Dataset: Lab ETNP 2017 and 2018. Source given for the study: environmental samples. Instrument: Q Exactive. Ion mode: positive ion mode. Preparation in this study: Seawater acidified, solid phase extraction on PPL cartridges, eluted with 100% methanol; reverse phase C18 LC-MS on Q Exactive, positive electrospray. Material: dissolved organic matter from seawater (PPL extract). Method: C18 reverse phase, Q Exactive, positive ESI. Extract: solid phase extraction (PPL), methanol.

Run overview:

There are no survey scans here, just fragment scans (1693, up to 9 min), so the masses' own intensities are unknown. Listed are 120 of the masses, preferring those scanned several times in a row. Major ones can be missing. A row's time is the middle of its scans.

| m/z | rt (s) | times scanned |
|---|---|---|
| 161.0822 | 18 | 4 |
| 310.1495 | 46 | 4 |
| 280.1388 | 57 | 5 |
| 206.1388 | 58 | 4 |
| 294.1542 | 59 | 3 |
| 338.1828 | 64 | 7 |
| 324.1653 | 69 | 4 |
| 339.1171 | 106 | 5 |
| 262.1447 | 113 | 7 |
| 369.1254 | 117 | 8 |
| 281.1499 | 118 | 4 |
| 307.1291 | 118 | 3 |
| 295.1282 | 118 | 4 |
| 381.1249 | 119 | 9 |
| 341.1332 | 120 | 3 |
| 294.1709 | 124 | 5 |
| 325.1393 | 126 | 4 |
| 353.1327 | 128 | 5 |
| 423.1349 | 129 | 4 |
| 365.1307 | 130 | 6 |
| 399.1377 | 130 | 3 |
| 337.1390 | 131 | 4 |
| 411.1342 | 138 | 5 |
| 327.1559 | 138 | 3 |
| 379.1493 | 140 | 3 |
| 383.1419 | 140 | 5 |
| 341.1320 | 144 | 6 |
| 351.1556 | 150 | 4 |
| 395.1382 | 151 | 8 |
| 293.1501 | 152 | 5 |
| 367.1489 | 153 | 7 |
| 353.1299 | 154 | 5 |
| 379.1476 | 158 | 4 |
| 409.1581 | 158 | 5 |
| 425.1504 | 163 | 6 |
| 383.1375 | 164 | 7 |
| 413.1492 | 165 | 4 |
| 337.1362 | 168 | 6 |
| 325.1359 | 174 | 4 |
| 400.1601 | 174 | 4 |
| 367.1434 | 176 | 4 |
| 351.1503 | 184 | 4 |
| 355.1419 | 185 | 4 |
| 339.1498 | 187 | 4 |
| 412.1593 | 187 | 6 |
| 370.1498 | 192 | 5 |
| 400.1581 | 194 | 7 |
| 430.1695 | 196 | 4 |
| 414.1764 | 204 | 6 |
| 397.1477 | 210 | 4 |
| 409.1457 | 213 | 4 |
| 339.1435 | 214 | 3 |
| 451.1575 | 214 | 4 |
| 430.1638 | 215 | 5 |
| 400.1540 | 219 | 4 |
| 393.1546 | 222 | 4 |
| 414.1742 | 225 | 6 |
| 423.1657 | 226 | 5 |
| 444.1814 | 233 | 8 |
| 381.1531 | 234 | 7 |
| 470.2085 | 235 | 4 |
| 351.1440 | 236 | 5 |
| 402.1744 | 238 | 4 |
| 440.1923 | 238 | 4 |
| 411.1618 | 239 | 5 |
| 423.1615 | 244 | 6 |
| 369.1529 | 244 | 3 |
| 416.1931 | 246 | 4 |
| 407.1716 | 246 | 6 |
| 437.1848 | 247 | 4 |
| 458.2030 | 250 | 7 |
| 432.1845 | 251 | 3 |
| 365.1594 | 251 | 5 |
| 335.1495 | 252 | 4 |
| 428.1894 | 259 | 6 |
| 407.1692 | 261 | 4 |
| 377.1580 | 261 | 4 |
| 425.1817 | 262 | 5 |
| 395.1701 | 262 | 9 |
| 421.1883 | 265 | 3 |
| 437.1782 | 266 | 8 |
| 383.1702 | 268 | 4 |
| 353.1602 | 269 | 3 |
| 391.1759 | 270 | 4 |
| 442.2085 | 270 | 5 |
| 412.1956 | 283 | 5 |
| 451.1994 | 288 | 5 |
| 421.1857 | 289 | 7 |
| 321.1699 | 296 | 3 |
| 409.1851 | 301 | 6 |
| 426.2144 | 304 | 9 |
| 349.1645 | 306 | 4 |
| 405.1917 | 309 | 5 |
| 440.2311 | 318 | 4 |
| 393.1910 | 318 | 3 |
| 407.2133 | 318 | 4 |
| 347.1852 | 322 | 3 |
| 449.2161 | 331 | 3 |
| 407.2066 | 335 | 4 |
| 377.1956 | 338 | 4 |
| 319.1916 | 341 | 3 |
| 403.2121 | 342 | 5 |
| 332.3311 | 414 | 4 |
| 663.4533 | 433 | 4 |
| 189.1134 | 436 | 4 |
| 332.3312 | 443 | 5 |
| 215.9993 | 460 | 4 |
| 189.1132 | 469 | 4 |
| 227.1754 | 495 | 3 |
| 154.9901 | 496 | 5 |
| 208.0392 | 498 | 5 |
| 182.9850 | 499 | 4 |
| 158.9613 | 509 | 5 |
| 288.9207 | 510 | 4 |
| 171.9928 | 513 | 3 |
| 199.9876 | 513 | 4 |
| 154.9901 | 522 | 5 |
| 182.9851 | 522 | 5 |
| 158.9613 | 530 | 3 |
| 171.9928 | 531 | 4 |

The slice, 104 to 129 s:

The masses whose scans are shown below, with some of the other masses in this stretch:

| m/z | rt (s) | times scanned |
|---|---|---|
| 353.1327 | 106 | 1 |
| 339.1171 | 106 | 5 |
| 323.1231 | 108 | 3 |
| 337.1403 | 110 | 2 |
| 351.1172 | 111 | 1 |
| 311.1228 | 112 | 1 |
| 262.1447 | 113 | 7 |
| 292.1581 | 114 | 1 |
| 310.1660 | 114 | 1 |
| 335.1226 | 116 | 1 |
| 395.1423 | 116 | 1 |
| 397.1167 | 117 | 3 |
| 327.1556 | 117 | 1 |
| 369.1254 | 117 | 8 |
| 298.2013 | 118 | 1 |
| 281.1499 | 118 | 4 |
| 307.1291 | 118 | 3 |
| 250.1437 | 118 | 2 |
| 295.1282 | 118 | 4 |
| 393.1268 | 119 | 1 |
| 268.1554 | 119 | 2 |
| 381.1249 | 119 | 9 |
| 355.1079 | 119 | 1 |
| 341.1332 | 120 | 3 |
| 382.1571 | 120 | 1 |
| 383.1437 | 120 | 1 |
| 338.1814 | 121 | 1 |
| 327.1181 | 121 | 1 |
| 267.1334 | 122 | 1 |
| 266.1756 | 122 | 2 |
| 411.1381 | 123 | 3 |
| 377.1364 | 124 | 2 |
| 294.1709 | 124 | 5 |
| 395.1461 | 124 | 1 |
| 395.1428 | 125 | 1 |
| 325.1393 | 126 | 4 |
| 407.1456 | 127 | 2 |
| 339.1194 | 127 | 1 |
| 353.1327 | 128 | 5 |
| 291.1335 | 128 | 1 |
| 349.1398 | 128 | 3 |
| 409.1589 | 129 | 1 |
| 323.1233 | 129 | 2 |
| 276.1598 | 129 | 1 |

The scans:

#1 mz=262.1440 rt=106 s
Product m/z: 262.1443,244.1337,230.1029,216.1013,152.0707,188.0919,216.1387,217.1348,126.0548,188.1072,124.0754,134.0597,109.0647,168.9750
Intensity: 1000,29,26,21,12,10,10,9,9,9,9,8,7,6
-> Ion formula C15H20NO3+; adduct and structure open.
Peaks: 109.0647 C7H9O+; 124.0754 C7H10NO+; 126.0548 C6H8NO2+; 134.0597 C8H8NO+; 152.0707 C8H10NO2+; 188.1072 C12H14NO+ (C3H6O2 lost); 216.1013 C13H14NO2+ (C2H6O lost); 216.1387 C14H18NO+ (CH2O2 lost); 244.1337 C15H18NO2+ (H2O lost); 262.1443 C15H20NO3+ (precursor)

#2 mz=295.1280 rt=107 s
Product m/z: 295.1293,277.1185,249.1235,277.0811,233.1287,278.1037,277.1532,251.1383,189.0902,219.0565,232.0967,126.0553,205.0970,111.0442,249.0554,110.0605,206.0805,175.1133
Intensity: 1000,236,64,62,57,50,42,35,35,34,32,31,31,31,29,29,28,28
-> Best ion formula, uncertain: C14H19N2O5+.
Peaks: 110.0605 C6H8NO+; 111.0442 C6H7O2+; 126.0553 C6H8NO2+; 189.0902 C12H13O2+; 205.0970 C11H13N2O2+ (C3H6O3 lost); 206.0805 C11H12NO3+ (C3H7NO2 lost); 232.0967 C13H14NO3+ (CH5NO2 lost); 233.1287 C13H17N2O2+ (CH2O3 lost); 249.1235 C13H17N2O3+ (CH2O2 lost); 251.1383 C13H19N2O3+ (CO2 lost); 277.1185 C14H17N2O4+ (H2O lost); 278.1037 C14H16NO5+ (NH3 lost); 295.1293 C14H19N2O5+ (precursor)

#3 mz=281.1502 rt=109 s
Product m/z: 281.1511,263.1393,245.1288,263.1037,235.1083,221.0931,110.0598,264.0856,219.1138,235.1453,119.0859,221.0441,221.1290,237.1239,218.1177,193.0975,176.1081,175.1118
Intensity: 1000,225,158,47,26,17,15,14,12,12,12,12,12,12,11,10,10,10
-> Ion formula C14H21N2O4+; adduct and structure open.
Ranked candidates for C14H20N2O4 [M+H]+: NCCCC(NC(Cc1ccccc1)C(=O)O)C(=O)O, p=16%; 2,5-bis(propylamino)terephthalic acid, CCCNc1cc(C(=O)O)c(NCCC)cc1C(=O)O, p=9%; none of these, p=75%
Peaks: 110.0598 C6H8NO+; 119.0859 C9H11+; 175.1118 C12H15O+; 193.0975 C10H13N2O2+ (C4H8O2 lost); 218.1177 C13H16NO2+ (CH5NO2 lost); 219.1138 C12H15N2O2+ (C2H6O2 lost); 221.0931 C11H13N2O3+ (C3H8O lost); 221.1290 C12H17N2O2+ (C2H4O2 lost); 235.1083 C12H15N2O3+ (C2H6O lost); 235.1453 C13H19N2O2+ (CH2O2 lost); 237.1239 C12H17N2O3+ (C2H4O lost); 245.1288 C14H17N2O2+ (2 H2O lost); 263.1393 C14H19N2O3+ (H2O lost); 281.1511 C14H21N2O4+ (precursor)

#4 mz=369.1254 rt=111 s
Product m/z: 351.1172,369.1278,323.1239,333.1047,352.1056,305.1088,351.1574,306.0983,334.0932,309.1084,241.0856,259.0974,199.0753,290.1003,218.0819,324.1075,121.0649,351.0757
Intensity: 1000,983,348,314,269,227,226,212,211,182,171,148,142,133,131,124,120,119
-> Mass differences fit 2 H2O to 333.1047, CH2O2 + H2O to 305.1088. By mass alone: 121.0649 C8H9O+. No confident formula. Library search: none.

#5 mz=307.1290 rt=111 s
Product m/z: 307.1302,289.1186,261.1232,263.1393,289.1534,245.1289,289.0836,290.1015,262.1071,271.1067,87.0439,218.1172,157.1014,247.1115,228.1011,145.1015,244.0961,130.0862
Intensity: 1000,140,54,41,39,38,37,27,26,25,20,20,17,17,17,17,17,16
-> Ion formula C15H19N2O5+; adduct and structure open.
Peaks: 87.0439 C4H7O2+; 130.0862 C6H12NO2+; 145.1015 C11H13+; 157.1014 C12H13+; 218.1172 C13H16NO2+ (C2H3NO3 lost); 228.1011 C14H14NO2+ (CH5NO3 lost); 244.0961 C14H14NO3+ (CH5NO2 lost); 245.1289 C14H17N2O2+ (CH2O3 lost); 261.1232 C14H17N2O3+ (CH2O2 lost); 262.1071 C14H16NO4+ (CH3NO lost); 263.1393 C14H19N2O3+ (CO2 lost); 271.1067 C15H15N2O3+ (2 H2O lost); 289.1186 C15H17N2O4+ (H2O lost); 290.1015 C15H16NO5+ (NH3 lost); 307.1302 C15H19N2O5+ (precursor)

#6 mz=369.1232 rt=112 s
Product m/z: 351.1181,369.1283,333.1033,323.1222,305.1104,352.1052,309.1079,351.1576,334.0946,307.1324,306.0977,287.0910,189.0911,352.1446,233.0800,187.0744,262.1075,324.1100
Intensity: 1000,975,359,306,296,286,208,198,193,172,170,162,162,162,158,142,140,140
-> Likely metal adduct ion.

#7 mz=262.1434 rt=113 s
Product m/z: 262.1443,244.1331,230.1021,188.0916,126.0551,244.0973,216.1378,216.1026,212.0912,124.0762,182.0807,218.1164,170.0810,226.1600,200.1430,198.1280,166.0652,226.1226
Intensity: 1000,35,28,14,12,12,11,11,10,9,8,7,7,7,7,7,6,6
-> Ion formula C15H20NO3+; adduct and structure open.
Peaks: 124.0762 C7H10NO+; 126.0551 C6H8NO2+; 166.0652 C12H8N+; 170.0810 C8H12NO3+ (C7H8 lost); 182.0807 C9H12NO3+ (C6H8 lost); 198.1280 C14H16N+ (CH2O2 + H2O lost); 200.1430 C14H18N+ (CH2O3 lost); 216.1026 C13H14NO2+ (C2H6O lost); 216.1378 C14H18NO+ (CH2O2 lost); 226.1226 C15H16NO+ (2 H2O lost); 244.1331 C15H18NO2+ (H2O lost); 262.1443 C15H20NO3+ (precursor)

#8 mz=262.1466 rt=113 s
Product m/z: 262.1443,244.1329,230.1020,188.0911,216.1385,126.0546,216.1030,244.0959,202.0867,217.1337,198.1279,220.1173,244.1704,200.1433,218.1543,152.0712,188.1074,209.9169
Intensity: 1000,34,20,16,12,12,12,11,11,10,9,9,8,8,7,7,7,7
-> Best ion formula, uncertain: C15H20NO3+.
Peaks: 126.0546 C6H8NO2+; 152.0712 C8H10NO2+; 188.1074 C12H14NO+ (C3H6O2 lost); 198.1279 C14H16N+ (CH2O2 + H2O lost); 200.1433 C14H18N+ (CH2O3 lost); 202.0867 C12H12NO2+ (C3H8O lost); 216.1030 C13H14NO2+ (C2H6O lost); 216.1385 C14H18NO+ (CH2O2 lost); 218.1543 C14H20NO+ (CO2 lost); 244.1329 C15H18NO2+ (H2O lost); 262.1443 C15H20NO3+ (precursor)

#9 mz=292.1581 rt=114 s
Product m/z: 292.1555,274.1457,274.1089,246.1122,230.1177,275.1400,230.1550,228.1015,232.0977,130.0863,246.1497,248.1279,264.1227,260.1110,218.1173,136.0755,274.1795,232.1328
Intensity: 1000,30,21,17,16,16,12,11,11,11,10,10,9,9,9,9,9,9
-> By mass alone: 130.0863 C6H12NO2+. No confident formula. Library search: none.

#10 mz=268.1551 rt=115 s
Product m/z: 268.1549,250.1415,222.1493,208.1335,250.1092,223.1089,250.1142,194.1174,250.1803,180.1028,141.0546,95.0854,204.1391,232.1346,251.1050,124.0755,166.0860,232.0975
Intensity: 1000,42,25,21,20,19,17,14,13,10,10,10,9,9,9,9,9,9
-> Best ion formula, uncertain: C14H22NO4+.
Peaks: 95.0854 C7H11+; 124.0755 C7H10NO+; 141.0546 C7H9O3+; 166.0860 C9H12NO2+; 180.1028 C10H14NO2+ (C4H8O2 lost); 194.1174 C11H16NO2+ (C3H6O2 lost); 204.1391 C13H18NO+ (CH2O2 + H2O lost); 208.1335 C12H18NO2+ (C2H4O2 lost); 222.1493 C13H20NO2+ (CH2O2 lost); 268.1549 C14H22NO4+ (precursor)

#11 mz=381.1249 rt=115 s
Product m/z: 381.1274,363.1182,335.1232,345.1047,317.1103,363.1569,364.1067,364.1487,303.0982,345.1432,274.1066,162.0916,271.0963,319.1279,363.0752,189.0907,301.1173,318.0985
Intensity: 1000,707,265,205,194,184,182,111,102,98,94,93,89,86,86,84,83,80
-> Mass differences fit 2 H2O to 345.1047, CH2O2 + H2O to 317.1103. Tentative formulas, best first: C12H26KN2O9+, score 0.35. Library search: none.

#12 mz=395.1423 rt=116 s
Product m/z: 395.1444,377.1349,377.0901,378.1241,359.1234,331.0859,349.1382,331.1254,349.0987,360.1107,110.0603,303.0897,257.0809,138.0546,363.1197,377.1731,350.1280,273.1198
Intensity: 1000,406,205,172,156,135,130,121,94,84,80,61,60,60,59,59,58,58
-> Best ion formula, uncertain: C16H24N2NaO8+. This ion alone may not settle the call.

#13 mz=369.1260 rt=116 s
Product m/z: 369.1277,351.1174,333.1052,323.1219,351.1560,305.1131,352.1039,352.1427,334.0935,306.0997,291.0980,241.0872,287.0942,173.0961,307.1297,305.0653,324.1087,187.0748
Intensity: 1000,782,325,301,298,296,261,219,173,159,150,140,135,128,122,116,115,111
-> Likely metal adduct ion.

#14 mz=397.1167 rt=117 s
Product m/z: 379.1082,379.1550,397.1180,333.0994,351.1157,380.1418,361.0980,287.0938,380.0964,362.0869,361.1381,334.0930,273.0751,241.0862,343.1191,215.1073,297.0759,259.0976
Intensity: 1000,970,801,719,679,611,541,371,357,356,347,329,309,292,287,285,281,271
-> Mass differences fit CH2O2 + H2O to 333.0994. No confident formula. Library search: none.

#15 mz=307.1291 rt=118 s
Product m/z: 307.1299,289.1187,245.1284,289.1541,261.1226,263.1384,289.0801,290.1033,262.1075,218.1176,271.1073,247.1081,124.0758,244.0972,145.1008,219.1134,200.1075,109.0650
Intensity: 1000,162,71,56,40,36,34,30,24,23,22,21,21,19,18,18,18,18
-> Ion formula C15H19N2O5+; adduct and structure open.
Peaks: 109.0650 C7H9O+; 124.0758 C7H10NO+; 145.1008 C11H13+; 200.1075 C13H14NO+; 218.1176 C13H16NO2+ (C2H3NO3 lost); 219.1134 C12H15N2O2+ (C3H4O3 lost); 244.0972 C14H14NO3+ (CH5NO2 lost); 245.1284 C14H17N2O2+ (CH2O3 lost); 247.1081 C13H15N2O3+ (C2H4O2 lost); 261.1226 C14H17N2O3+ (CH2O2 lost); 262.1075 C14H16NO4+ (CH3NO lost); 263.1384 C14H19N2O3+ (CO2 lost); 271.1073 C15H15N2O3+ (2 H2O lost); 289.1187 C15H17N2O4+ (H2O lost); 290.1033 C15H16NO5+ (NH3 lost); 307.1299 C15H19N2O5+ (precursor)

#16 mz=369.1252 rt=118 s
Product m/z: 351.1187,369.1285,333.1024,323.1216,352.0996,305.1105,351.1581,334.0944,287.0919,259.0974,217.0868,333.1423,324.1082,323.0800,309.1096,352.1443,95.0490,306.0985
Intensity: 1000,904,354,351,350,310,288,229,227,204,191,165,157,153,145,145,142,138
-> Likely metal adduct ion.

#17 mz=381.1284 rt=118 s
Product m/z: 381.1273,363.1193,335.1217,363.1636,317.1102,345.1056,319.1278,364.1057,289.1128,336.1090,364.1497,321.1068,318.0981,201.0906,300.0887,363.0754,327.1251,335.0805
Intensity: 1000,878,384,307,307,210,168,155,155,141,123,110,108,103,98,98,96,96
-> Mass differences fit H2O to 363.1193, CH2O2 to 335.1217, C2H4O2 to 321.1068. No confident formula. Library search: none.

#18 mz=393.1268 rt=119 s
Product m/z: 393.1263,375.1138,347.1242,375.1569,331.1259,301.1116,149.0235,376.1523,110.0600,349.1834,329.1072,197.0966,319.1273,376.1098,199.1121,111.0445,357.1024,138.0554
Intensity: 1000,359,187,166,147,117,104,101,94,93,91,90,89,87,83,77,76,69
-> Best ion formula, uncertain: C16H22N2NaO8+. This ion alone may not settle the call.

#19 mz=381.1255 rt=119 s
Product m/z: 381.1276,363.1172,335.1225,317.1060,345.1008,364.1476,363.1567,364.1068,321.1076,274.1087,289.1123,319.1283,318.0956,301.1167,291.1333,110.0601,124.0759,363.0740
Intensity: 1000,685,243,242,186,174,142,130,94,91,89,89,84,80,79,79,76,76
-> By mass alone: 124.0759 C7H10NO+, 110.0601 C6H8NO+. No confident formula. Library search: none.

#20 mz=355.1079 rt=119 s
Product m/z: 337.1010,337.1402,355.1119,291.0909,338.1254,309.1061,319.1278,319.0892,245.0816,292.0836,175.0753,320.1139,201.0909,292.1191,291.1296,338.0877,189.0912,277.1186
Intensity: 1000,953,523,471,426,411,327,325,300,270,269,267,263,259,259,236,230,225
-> Mass differences fit CH2O2 + H2O to 291.0909. No confident formula. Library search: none.

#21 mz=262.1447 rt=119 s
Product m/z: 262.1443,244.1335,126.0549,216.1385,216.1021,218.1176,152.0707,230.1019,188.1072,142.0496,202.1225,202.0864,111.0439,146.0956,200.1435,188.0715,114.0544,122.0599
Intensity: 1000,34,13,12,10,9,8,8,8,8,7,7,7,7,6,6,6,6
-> Best ion formula, uncertain: C15H20NO3+.
Peaks: 111.0439 C6H7O2+; 114.0544 C5H8NO2+; 122.0599 C7H8NO+; 126.0549 C6H8NO2+; 142.0496 C6H8NO3+; 146.0956 C10H12N+; 152.0707 C8H10NO2+; 188.0715 C11H10NO2+ (C4H10O lost); 188.1072 C12H14NO+ (C3H6O2 lost); 200.1435 C14H18N+ (CH2O3 lost); 202.0864 C12H12NO2+ (C3H8O lost); 202.1225 C13H16NO+ (C2H4O2 lost); 216.1021 C13H14NO2+ (C2H6O lost); 216.1385 C14H18NO+ (CH2O2 lost); 218.1176 C13H16NO2+ (C2H4O lost); 244.1335 C15H18NO2+ (H2O lost); 262.1443 C15H20NO3+ (precursor)

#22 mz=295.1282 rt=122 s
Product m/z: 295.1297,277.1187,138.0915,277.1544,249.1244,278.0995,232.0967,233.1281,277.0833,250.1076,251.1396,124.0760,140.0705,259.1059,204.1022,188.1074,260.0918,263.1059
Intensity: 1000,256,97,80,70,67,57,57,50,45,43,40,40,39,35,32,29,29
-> Ion formula C14H19N2O5+; adduct and structure open.
Peaks: 124.0760 C7H10NO+; 138.0915 C8H12NO+; 140.0705 C7H10NO2+; 188.1074 C12H14NO+; 204.1022 C12H14NO2+ (C2H5NO3 lost); 232.0967 C13H14NO3+ (CH5NO2 lost); 233.1281 C13H17N2O2+ (CH2O3 lost); 249.1244 C13H17N2O3+ (CH2O2 lost); 250.1076 C13H16NO4+ (CH3NO lost); 251.1396 C13H19N2O3+ (CO2 lost); 260.0918 C14H14NO4+ (H2O + NH3 lost); 277.1187 C14H17N2O4+ (H2O lost); 295.1297 C14H19N2O5+ (precursor)

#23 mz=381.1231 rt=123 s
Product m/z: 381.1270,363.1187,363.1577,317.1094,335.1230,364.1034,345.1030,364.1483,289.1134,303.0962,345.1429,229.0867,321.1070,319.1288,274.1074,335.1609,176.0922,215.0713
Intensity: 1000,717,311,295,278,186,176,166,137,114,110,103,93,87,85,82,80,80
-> Mass differences fit 2 H2O to 345.1030. No confident formula. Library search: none.

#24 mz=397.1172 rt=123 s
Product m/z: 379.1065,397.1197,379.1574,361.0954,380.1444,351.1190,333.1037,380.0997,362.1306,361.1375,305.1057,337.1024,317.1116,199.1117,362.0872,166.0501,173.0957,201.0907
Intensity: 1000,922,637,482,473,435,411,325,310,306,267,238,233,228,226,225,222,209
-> Mass differences fit H2O to 379.1065, 2 H2O to 361.0954. No confident formula. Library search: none.

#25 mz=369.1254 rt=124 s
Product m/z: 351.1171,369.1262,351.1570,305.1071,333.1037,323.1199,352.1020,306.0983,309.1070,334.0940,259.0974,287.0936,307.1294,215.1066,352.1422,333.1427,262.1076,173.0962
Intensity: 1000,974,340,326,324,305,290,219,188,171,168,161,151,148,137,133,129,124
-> Likely metal adduct ion.

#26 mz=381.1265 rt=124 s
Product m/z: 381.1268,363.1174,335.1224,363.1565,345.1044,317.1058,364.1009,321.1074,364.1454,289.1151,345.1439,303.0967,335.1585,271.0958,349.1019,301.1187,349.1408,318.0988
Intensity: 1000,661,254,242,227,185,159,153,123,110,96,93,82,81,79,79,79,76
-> Mass differences fit NH3 to 364.1009, H2O to 363.1174, 2 H2O to 345.1044, CH2O2 to 335.1224. No confident formula. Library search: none.

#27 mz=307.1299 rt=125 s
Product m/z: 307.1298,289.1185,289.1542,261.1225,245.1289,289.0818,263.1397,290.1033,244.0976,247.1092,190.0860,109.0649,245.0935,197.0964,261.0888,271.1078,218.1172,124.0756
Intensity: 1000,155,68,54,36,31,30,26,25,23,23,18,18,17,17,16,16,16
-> Ion formula C15H19N2O5+; adduct and structure open.
Peaks: 109.0649 C7H9O+; 124.0756 C7H10NO+; 190.0860 C11H12NO2+; 197.0964 C14H13O+; 218.1172 C13H16NO2+ (C2H3NO3 lost); 244.0976 C14H14NO3+ (CH5NO2 lost); 245.0935 C13H13N2O3+ (C2H6O2 lost); 245.1289 C14H17N2O2+ (CH2O3 lost); 261.1225 C14H17N2O3+ (CH2O2 lost); 263.1397 C14H19N2O3+ (CO2 lost); 271.1078 C15H15N2O3+ (2 H2O lost); 289.1185 C15H17N2O4+ (H2O lost); 290.1033 C15H16NO5+ (NH3 lost); 307.1298 C15H19N2O5+ (precursor)

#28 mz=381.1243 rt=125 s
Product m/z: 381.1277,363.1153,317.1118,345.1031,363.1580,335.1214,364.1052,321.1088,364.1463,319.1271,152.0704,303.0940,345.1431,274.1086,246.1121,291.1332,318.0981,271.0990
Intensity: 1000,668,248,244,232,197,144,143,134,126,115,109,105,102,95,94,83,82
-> Mass differences fit H2O to 363.1153, 2 H2O to 345.1031. Tentative formulas, best first: C18H19F2N2O5+, score 0.80. If right, neutral C18H18F2N2O5, [M+H]+. Under C18H19F2N2O5+: assigned ions: 363.1153 C18H17F2N2O4+, 345.1031 C18H15F2N2O3+, 335.1214 C17H17F2N2O3+, 317.1118 C16H17N2O5+, 303.0940 C16H13F2N2O2+, 291.1332 C15H19N2O4+, 271.0990 C13H16FO5+, 246.1121 C14H16NO3+, 152.0704 C8H10NO2+. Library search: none.

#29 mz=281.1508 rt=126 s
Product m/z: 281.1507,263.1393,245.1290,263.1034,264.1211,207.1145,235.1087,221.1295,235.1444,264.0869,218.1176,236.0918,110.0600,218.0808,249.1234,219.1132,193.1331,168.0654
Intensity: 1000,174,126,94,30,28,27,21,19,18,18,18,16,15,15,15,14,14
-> Best ion formula, uncertain: C14H21N2O4+. A better scan would help confirm this.
Peaks: 110.0600 C6H8NO+; 168.0654 C8H10NO3+; 193.1331 C11H17N2O+ (C3H4O3 lost); 218.0808 C12H12NO3+; 218.1176 C13H16NO2+ (CH5NO2 lost); 219.1132 C12H15N2O2+ (C2H6O2 lost); 221.1295 C12H17N2O2+ (C2H4O2 lost); 235.1087 C12H15N2O3+ (C2H6O lost); 235.1444 C13H19N2O2+ (CH2O2 lost); 236.0918 C12H14NO4+ (C2H7N lost); 245.1290 C14H17N2O2+ (2 H2O lost); 249.1234 C13H17N2O3+ (CH4O lost); 263.1393 C14H19N2O3+ (H2O lost); 281.1507 C14H21N2O4+ (precursor)

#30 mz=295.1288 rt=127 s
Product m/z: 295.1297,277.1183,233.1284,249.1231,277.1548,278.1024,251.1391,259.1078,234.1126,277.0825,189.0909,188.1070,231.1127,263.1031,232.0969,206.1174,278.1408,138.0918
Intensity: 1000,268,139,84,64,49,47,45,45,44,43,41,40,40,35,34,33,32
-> Ion formula C14H19N2O5+; adduct and structure open.
Peaks: 138.0918 C8H12NO+; 188.1070 C12H14NO+; 189.0909 C12H13O2+; 206.1174 C12H16NO2+ (C2H3NO3 lost); 231.1127 C13H15N2O2+ (CH2O2 + H2O lost); 232.0969 C13H14NO3+ (CH5NO2 lost); 233.1284 C13H17N2O2+ (CH2O3 lost); 234.1126 C13H16NO3+ (CH3NO2 lost); 249.1231 C13H17N2O3+ (CH2O2 lost); 251.1391 C13H19N2O3+ (CO2 lost); 259.1078 C14H15N2O3+ (2 H2O lost); 263.1031 C13H15N2O4+ (CH4O lost); 277.1183 C14H17N2O4+ (H2O lost); 278.1024 C14H16NO5+ (NH3 lost); 295.1297 C14H19N2O5+ (precursor)

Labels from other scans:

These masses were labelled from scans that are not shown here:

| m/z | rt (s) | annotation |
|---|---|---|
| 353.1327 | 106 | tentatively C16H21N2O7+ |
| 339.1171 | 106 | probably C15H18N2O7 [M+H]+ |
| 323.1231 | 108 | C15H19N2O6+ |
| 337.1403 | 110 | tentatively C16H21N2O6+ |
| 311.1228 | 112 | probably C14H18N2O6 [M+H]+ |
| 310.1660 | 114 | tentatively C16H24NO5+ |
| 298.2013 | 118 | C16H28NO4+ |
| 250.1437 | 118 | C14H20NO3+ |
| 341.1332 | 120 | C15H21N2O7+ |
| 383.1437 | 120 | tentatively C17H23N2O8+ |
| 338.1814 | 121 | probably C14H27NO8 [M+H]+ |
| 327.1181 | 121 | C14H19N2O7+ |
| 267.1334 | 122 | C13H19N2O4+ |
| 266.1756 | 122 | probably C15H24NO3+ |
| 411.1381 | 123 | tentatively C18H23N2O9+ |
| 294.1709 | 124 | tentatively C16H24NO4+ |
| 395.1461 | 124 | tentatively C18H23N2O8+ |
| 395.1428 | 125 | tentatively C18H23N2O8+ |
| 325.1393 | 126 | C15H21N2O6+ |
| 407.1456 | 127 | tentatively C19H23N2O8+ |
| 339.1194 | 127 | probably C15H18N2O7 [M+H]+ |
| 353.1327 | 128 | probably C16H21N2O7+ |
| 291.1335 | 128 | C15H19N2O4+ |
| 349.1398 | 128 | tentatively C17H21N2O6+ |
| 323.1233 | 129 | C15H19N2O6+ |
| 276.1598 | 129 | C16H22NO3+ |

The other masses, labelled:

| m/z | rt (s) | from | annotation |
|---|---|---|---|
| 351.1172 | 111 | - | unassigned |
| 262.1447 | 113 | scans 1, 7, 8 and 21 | C15H20NO3+ |
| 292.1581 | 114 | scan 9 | unassigned |
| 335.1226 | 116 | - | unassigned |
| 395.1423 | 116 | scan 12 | tentatively C16H24N2NaO8+ |
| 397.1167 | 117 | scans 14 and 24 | unassigned |
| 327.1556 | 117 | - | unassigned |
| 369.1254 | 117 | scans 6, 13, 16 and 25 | probably a metal adduct ion |
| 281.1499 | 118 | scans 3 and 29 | C14H21N2O4+ |
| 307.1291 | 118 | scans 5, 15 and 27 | C15H19N2O5+ |
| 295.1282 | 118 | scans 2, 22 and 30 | tentatively C14H19N2O5+ |
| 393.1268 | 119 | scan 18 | tentatively C16H22N2NaO8+ |
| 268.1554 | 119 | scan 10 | tentatively C14H22NO4+ |
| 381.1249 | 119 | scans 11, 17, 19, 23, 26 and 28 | unassigned |
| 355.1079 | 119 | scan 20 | unassigned |
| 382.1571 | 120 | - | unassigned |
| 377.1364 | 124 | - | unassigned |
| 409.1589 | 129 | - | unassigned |